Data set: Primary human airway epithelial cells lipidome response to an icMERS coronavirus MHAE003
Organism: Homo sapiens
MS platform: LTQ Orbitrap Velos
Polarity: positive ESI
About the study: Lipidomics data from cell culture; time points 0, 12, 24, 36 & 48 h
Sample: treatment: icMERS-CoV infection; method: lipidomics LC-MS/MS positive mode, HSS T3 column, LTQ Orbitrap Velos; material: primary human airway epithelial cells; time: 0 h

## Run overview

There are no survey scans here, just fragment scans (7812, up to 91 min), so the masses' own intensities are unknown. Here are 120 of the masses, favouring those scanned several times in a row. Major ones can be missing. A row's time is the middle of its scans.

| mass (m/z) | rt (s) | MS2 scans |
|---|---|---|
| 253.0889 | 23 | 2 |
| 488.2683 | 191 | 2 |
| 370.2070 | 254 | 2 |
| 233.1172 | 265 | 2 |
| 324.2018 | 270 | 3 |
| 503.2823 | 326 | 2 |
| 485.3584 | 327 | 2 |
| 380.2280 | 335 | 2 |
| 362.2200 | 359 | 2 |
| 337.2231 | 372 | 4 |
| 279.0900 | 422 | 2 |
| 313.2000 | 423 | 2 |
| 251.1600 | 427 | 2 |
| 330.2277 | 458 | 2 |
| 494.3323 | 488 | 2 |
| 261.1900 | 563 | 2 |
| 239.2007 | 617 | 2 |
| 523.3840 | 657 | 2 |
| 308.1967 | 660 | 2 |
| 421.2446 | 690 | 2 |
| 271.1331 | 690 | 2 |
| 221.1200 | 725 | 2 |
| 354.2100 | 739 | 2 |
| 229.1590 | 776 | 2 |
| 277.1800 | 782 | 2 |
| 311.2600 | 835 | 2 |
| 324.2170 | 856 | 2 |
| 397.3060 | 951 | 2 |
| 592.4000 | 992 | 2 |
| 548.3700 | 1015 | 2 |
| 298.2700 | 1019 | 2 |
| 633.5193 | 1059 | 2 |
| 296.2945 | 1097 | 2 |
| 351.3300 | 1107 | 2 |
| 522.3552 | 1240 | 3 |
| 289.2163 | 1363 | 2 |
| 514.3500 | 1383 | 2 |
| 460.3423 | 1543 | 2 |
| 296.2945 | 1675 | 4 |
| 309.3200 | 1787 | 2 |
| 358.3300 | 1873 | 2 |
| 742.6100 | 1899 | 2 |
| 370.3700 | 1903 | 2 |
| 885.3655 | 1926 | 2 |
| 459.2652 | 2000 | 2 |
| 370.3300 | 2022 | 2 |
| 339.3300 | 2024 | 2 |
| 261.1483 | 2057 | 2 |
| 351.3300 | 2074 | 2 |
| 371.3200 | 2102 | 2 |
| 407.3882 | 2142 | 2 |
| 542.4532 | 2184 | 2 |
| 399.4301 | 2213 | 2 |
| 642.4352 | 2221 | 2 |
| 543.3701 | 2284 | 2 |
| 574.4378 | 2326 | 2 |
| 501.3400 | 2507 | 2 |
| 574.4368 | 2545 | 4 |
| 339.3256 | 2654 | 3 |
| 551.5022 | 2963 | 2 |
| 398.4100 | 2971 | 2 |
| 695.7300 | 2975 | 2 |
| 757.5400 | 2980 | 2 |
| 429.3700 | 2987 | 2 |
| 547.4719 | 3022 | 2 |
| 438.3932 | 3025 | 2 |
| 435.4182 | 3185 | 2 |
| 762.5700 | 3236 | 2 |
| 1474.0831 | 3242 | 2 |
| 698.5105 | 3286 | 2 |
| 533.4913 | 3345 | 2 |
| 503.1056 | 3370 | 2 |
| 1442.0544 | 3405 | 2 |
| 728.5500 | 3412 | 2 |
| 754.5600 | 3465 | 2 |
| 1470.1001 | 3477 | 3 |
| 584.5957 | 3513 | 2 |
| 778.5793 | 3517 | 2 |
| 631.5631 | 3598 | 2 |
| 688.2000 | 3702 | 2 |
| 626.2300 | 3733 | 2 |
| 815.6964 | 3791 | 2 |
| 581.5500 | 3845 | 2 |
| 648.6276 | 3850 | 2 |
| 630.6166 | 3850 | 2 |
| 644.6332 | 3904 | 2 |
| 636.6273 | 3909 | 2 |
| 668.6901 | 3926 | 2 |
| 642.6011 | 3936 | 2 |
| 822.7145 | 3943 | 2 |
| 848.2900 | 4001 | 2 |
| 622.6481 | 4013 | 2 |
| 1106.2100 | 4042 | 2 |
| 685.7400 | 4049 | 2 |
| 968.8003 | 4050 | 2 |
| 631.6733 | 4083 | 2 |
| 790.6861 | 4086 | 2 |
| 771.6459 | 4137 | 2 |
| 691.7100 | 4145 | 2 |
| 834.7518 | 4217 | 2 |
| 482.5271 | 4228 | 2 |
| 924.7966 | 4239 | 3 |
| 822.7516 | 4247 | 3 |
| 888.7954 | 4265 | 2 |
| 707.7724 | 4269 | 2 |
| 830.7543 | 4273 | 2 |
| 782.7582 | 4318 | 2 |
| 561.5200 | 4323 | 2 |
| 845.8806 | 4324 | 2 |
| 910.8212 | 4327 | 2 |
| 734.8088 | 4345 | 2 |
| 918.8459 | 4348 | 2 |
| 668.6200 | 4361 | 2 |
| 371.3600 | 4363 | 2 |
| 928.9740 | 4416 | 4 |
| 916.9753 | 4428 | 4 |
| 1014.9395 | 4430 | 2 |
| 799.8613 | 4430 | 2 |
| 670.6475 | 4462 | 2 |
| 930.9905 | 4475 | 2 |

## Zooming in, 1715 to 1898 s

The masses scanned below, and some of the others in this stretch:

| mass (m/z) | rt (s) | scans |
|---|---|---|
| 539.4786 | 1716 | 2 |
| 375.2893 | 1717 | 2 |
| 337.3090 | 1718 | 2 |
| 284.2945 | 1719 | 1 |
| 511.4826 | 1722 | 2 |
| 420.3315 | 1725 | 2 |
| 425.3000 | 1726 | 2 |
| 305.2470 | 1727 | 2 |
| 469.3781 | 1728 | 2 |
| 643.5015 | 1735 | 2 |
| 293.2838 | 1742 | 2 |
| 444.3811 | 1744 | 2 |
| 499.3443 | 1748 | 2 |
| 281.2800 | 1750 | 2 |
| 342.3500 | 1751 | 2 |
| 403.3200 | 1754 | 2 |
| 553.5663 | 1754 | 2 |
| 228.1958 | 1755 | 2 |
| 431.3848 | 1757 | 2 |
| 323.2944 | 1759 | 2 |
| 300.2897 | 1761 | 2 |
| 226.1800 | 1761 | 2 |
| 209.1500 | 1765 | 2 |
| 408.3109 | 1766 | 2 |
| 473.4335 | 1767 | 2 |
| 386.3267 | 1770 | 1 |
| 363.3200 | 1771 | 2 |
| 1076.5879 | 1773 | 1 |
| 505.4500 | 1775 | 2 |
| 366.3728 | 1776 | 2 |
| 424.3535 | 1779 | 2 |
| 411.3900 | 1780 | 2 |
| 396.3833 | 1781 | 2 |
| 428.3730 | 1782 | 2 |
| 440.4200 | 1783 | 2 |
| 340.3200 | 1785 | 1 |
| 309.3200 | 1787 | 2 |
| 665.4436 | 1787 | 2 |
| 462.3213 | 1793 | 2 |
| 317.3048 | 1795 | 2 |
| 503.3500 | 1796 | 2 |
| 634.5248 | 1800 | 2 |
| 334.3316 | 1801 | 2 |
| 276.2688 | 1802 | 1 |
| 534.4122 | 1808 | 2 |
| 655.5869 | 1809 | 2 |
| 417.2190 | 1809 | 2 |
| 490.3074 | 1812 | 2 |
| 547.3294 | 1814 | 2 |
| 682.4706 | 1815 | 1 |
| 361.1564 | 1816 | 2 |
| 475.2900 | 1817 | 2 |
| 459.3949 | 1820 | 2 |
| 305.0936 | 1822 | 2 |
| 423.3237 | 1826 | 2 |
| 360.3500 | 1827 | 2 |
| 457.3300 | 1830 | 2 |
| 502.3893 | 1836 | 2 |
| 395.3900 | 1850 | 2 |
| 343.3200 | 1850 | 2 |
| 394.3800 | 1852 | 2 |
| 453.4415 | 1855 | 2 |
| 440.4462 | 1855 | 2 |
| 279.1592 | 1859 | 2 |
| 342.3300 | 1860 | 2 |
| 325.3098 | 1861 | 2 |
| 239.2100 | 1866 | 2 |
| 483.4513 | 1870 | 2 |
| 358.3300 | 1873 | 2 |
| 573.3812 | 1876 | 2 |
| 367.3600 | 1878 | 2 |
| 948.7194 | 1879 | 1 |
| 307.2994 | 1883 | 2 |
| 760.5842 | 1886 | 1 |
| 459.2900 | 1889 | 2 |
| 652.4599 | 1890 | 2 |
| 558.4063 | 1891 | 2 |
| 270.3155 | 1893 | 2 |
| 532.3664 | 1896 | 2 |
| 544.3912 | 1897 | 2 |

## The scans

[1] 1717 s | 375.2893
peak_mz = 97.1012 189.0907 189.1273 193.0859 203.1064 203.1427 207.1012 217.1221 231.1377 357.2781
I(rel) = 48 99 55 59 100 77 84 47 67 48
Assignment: Best ion formula, uncertain: C24H39O3+.
Annotated peaks:
  m/z 97.1012 C7H13+
  m/z 189.0907 C12H13O2+
  m/z 189.1273 C13H17O+
  m/z 193.0859 C11H13O3+
  m/z 203.1064 C13H15O2+
  m/z 203.1427 C14H19O+
  m/z 207.1012 C12H15O3+
  m/z 217.1221 C14H17O2+
  m/z 231.1377 C15H19O2+
  m/z 357.2781 C24H37O2+ loss of H2O

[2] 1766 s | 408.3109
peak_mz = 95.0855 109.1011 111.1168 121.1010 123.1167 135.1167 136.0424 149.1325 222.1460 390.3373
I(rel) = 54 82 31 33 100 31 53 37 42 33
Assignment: Best ion formula, uncertain: C24H42NO4+. This scan alone may not settle the call.
Candidates for C24H38O4 [M+NH4]+, with the chance of each:
  Dioctyl Phthalate, CCCCCCCCOC(=O)c1ccccc1C(=O)OCCCCCCCC, p=0.13
  not listed, p=0.87
Annotated peaks:
  m/z 95.0855 C7H11+
  m/z 109.1011 C8H13+
  m/z 111.1168 C8H15+
  m/z 121.1010 C9H13+
  m/z 123.1167 C9H15+
  m/z 135.1167 C10H15+
  m/z 149.1325 C11H17+

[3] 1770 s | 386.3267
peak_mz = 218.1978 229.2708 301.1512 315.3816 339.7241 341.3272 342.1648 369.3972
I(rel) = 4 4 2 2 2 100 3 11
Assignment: Composition C22H44NO4+; not identified further.

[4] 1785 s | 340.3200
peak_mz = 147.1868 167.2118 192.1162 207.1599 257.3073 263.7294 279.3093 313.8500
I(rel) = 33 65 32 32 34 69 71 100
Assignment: Best ion formula, uncertain: C21H42NO2+. Some main peaks are unassigned, so the spectrum may be mixed.

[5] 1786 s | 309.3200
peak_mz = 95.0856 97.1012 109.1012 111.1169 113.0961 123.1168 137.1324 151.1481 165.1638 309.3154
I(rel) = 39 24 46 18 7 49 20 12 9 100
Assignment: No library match. Formula: undetermined. Fragments with one fitting formula: 109.1012 C8H13+, 97.1012 C7H13+, 95.0856 C7H11+.

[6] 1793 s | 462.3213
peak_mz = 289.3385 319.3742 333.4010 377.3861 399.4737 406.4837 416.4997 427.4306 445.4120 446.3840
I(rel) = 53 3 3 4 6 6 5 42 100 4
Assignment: Best ion formula, uncertain: C27H44NO5+. This scan alone may not settle the call. Some main peaks are unassigned, so the spectrum may be mixed.

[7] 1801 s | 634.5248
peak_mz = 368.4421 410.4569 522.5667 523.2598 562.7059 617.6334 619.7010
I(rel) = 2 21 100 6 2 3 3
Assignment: Likely inorganic or metal-containing ion.

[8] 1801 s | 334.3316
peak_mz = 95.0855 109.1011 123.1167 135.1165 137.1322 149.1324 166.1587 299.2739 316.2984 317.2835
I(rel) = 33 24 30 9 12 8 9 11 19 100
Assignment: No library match. Formula: undetermined. Fragments with one fitting formula: 123.1167 C9H15+, 109.1011 C8H13+, 95.0855 C7H11+.

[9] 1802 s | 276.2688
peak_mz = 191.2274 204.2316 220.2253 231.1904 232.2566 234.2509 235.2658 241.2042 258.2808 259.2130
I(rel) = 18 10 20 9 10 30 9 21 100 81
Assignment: Best ion formula, uncertain: C19H34N+. This scan alone may not settle the call. Some main peaks are unassigned, so the spectrum may be mixed.

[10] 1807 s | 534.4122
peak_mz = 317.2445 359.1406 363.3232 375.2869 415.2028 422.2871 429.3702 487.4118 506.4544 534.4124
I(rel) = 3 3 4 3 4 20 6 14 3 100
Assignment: Ion C30H57NNaO5+, likely [M+Na]+ of C30H57NO5; structure open.
Annotated peaks:
  m/z 317.2445 C19H34NaO2+
  m/z 375.2869 C22H40NaO3+
  m/z 422.2871 C22H41NNaO5+
  m/z 534.4124 C30H57NNaO5+ (precursor)

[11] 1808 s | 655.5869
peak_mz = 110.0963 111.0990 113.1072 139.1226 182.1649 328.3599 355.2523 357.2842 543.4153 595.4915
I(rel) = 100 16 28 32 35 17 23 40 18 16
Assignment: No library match. Formula: undetermined. Fragments with one fitting formula: 139.1226 C8H15N2+, 113.1072 C6H13N2+, 110.0963 C7H12N+.

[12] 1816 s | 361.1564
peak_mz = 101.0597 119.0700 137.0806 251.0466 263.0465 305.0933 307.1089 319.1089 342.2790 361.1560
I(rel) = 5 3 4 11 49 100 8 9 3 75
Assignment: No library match. Formula candidates: C20H26O4P+ 0.47. Mass differences fit C4H8 to 305.0933.

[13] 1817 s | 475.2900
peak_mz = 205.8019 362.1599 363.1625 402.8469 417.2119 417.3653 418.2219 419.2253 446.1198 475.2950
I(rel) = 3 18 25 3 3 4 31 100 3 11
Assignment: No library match. Formula candidates: C24H43O9+ 0.29.

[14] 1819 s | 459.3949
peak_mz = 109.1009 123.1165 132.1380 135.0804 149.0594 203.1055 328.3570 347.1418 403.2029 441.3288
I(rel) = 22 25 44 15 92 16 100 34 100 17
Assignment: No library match. Formula: undetermined. Fragments with one fitting formula: 132.1380 C7H18NO+, 123.1165 C9H15+, 109.1009 C8H13+.

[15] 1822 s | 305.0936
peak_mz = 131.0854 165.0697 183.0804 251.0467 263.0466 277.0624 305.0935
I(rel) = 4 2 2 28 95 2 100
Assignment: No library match. Formula candidates: C16H18O4P+ 0.63; C17H18ClO3+ 0.24. If right, neutral C16H17O4P, [M+H]+. If C16H18O4P+: fragments: 263.0466 C13H12O4P+, 251.0467 C12H12O4P+, 131.0854 C10H11+. Mass differences fit C3H6 to 263.0466.

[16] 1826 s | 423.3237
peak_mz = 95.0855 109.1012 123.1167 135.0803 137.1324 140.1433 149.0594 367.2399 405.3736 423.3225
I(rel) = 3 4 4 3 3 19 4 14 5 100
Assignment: Best ion formula, uncertain: C27H44NaO2+. Another ion of the same compound would help confirm this.

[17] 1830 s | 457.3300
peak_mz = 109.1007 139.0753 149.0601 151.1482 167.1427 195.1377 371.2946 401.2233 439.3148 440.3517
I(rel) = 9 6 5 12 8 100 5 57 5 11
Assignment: Best ion formula, uncertain: C29H45O4+. This scan alone may not settle the call.
Annotated peaks:
  m/z 109.1007 C8H13+
  m/z 139.0753 C8H11O2+
  m/z 149.0601 C9H9O2+
  m/z 151.1482 C11H19+
  m/z 167.1427 C11H19O+
  m/z 195.1377 C12H19O2+
  m/z 371.2946 C25H39O2+ loss of C4H6O2

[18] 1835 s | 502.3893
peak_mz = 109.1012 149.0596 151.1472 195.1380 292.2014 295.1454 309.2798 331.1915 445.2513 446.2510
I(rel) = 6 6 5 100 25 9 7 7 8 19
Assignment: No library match. Formula candidates: C31H52NO4+ 0.56. If C31H52NO4+: fragments: 331.1915 C20H27O4+, 309.2798 C20H37O2+, 195.1380 C12H19O2+, 151.1472 C11H19+, 149.0596 C9H9O2+, 109.1012 C8H13+.

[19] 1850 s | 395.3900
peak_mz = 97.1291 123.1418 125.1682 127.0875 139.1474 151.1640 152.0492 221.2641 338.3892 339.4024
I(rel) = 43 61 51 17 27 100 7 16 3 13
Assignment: Composition C26H51O2+; not identified further. This scan alone may not settle the call. Some main peaks are unassigned, so the spectrum may be mixed.

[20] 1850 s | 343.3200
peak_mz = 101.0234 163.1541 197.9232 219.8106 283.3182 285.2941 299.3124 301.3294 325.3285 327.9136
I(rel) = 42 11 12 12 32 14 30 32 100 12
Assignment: Best ion formula, uncertain: C21H43O3+. This scan alone may not settle the call.

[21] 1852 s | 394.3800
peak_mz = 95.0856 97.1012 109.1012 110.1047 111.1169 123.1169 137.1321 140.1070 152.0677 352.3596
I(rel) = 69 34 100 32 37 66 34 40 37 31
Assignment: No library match. Formula: undetermined. Fragments with one fitting formula: 137.1321 C10H17+, 123.1169 C9H15+, 111.1169 C8H15+, 109.1012 C8H13+, 97.1012 C7H13+, 95.0856 C7H11+.

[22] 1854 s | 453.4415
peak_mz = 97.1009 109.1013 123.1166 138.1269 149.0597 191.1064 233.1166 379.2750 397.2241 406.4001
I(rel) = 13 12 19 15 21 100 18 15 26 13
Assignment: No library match. Formula candidates: C28H57N2O2+ 0.16. Fragments with one fitting formula: 123.1166 C9H15+, 109.1013 C8H13+, 97.1009 C7H13+.

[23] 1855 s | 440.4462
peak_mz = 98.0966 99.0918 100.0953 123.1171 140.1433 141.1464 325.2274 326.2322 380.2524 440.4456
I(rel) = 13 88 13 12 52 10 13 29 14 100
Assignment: Best ion formula, uncertain: C28H58NO2+. This scan alone may not settle the call.

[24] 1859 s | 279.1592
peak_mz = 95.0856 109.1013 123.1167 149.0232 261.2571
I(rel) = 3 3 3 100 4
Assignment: Tentatively Dibutyl phthalate, CCCCOC(=O)c1ccccc1C(=O)OCCCC or a related isomer (C16H22O4, [M+H]+). Likely class: Benzene and substituted derivatives.
Annotated peaks:
  m/z 149.0232 C8H5O3+

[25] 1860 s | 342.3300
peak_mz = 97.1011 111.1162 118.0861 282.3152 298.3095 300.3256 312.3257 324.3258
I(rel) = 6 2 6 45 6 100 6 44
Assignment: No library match. Formula: undetermined. Fragments with one fitting formula: 118.0861 C5H12NO2+, 97.1011 C7H13+.

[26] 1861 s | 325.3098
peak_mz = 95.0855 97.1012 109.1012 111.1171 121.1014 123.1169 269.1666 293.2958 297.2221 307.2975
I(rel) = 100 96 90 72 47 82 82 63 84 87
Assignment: Ion C21H41O2+, likely [M+H]+ of C21H40O2; structure open. Likely class: Fatty Acyls.
Annotated peaks:
  m/z 95.0855 C7H11+
  m/z 97.1012 C7H13+
  m/z 109.1012 C8H13+
  m/z 111.1171 C8H15+
  m/z 121.1014 C9H13+
  m/z 123.1169 C9H15+
  m/z 307.2975 C21H39O+ loss of H2O

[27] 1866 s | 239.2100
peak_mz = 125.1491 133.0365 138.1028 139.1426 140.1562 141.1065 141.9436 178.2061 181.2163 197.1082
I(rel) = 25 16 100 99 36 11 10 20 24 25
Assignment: Composition C14H27N2O+; not identified further. This scan alone may not settle the call. Some main peaks are unassigned, so the spectrum may be mixed.

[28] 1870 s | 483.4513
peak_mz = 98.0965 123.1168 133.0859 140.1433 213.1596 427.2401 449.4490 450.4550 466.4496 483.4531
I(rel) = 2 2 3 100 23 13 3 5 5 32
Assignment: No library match. Formula candidates: C29H59N2O3+ 0.44. Fragments with one fitting formula: 140.1433 C9H18N+.

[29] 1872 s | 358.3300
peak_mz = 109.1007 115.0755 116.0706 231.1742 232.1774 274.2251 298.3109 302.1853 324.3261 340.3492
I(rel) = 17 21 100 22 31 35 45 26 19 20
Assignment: Best ion formula, uncertain: C21H44NO3+. This scan alone may not settle the call.
Annotated peaks:
  m/z 109.1007 C8H13+
  m/z 115.0755 C6H11O2+
  m/z 116.0706 C5H10NO2+
  m/z 298.3109 C19H40NO+ loss of C2H4O2

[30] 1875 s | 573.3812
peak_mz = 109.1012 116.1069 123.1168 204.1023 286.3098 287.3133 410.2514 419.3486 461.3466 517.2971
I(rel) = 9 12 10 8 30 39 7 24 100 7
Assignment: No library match. Formula: undetermined. Fragments with one fitting formula: 123.1168 C9H15+, 109.1012 C8H13+.

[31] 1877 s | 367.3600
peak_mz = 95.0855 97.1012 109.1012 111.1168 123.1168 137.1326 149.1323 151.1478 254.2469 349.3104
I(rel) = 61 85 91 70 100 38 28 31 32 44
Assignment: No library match. Formula: undetermined. Fragments with one fitting formula: 151.1478 C11H19+, 149.1323 C11H17+, 137.1326 C10H17+, 123.1168 C9H15+, 111.1168 C8H15+, 109.1012 C8H13+, 97.1012 C7H13+, 95.0855 C7H11+.

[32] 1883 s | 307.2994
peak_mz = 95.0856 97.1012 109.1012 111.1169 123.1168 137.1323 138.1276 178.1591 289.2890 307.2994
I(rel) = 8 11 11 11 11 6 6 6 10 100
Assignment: Composition C21H39O+; not identified further.
Annotated peaks:
  m/z 95.0856 C7H11+
  m/z 97.1012 C7H13+
  m/z 109.1012 C8H13+
  m/z 111.1169 C8H15+
  m/z 123.1168 C9H15+
  m/z 137.1323 C10H17+
  m/z 289.2890 C21H37+ loss of H2O
  m/z 307.2994 C21H39O+ (precursor)

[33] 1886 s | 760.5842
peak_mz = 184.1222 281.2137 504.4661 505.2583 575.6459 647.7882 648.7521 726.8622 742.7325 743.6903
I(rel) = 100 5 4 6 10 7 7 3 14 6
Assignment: Composition C42H83NO8P+; not identified further. Some main peaks are unassigned, so the spectrum may be mixed.

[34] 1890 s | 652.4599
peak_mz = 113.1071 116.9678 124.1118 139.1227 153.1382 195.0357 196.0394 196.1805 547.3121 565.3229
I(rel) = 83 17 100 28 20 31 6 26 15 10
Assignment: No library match. Formula: undetermined. Fragments with one fitting formula: 153.1382 C9H17N2+, 139.1227 C8H15N2+, 124.1118 C8H14N+, 113.1071 C6H13N2+.

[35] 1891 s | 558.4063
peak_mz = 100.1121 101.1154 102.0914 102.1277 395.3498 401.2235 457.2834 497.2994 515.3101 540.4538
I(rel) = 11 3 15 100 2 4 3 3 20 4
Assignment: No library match. Formula candidates: C34H57NO3P+ 0.12. Fragments with one fitting formula: 102.1277 C6H16N+, 100.1121 C6H14N+.

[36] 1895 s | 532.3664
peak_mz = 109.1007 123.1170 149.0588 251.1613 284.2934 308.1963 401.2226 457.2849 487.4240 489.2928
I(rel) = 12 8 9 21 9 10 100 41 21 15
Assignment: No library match. Formula: undetermined. Fragments with one fitting formula: 123.1170 C9H15+, 109.1007 C8H13+.

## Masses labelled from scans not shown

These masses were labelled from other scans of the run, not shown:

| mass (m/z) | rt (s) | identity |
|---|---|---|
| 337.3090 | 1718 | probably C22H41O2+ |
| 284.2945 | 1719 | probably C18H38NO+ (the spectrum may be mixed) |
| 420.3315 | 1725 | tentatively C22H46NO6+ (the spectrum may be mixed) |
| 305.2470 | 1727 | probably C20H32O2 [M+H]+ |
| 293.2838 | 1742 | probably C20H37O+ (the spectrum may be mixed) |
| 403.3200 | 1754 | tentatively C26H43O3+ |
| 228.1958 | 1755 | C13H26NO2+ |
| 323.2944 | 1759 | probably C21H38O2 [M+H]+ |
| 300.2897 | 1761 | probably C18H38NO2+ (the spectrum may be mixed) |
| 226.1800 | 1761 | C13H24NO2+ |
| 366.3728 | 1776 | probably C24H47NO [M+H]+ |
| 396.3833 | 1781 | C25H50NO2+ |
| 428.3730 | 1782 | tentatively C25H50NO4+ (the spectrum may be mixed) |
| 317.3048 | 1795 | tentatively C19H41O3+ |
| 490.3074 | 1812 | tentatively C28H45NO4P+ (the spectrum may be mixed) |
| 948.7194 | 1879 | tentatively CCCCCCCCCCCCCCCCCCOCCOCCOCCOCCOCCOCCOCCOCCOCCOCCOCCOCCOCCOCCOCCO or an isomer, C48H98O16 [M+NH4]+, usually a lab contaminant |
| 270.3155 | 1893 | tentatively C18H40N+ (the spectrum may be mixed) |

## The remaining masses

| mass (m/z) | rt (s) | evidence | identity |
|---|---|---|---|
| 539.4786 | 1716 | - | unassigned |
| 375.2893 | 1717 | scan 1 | tentatively C24H39O3+ |
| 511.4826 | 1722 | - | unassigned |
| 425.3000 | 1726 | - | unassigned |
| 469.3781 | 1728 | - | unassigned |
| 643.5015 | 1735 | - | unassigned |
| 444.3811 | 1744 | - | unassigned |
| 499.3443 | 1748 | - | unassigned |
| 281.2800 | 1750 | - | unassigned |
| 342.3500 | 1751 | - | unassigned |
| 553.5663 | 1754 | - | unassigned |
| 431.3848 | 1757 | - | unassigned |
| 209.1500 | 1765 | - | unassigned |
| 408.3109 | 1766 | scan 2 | tentatively C24H42NO4+ |
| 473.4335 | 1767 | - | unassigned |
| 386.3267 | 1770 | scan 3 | C22H44NO4+ |
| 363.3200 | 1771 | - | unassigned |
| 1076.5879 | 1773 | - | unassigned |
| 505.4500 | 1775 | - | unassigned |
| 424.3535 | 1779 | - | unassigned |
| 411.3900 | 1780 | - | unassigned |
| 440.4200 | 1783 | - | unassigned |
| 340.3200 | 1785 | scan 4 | tentatively C21H42NO2+ (the spectrum may be mixed) |
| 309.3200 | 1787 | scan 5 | unassigned |
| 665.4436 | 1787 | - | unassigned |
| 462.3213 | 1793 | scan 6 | tentatively C27H44NO5+ (the spectrum may be mixed) |
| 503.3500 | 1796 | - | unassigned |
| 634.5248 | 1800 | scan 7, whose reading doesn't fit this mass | unassigned |
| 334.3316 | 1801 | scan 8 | unassigned |
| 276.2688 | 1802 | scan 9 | tentatively C19H34N+ (the spectrum may be mixed) |
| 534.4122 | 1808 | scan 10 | probably C30H57NO5 [M+Na]+ |
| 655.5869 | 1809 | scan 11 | unassigned |
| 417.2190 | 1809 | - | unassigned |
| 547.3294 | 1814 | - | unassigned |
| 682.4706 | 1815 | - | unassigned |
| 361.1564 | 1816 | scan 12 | unassigned |
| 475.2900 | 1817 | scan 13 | unassigned |
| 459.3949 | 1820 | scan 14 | unassigned |
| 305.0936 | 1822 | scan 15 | unassigned |
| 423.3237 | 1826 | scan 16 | tentatively C27H44NaO2+ |
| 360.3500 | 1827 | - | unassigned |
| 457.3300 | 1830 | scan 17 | tentatively C29H45O4+ |
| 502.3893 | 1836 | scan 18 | unassigned |
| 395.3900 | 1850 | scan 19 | probably C26H51O2+ (the spectrum may be mixed) |
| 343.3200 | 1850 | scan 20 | tentatively C21H43O3+ |
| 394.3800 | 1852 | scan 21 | unassigned |
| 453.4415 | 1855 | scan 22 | unassigned |
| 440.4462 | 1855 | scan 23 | tentatively C28H58NO2+ |
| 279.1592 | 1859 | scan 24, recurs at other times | tentatively Dibutyl phthalate or an isomer, C16H22O4 [M+H]+, usually a lab contaminant (perhaps background, or a peak's tail) |
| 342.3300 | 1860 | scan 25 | unassigned |
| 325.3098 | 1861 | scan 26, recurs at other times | probably C21H40O2 [M+H]+ (perhaps background, or a peak's tail) |
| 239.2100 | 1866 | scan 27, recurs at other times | probably C14H27N2O+ (the spectrum may be mixed) (perhaps background, or a peak's tail) |
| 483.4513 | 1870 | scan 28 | unassigned |
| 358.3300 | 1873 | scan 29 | tentatively C21H44NO3+ |
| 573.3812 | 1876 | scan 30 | unassigned |
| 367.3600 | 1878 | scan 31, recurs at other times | unassigned (perhaps background, or a peak's tail) |
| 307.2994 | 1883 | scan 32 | C21H39O+ |
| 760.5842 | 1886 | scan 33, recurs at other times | probably C42H83NO8P+ (the spectrum may be mixed) (perhaps background, or a peak's tail) |
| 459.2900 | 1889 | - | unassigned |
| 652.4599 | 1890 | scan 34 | unassigned |
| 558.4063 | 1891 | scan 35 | unassigned |
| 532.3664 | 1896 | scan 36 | unassigned |
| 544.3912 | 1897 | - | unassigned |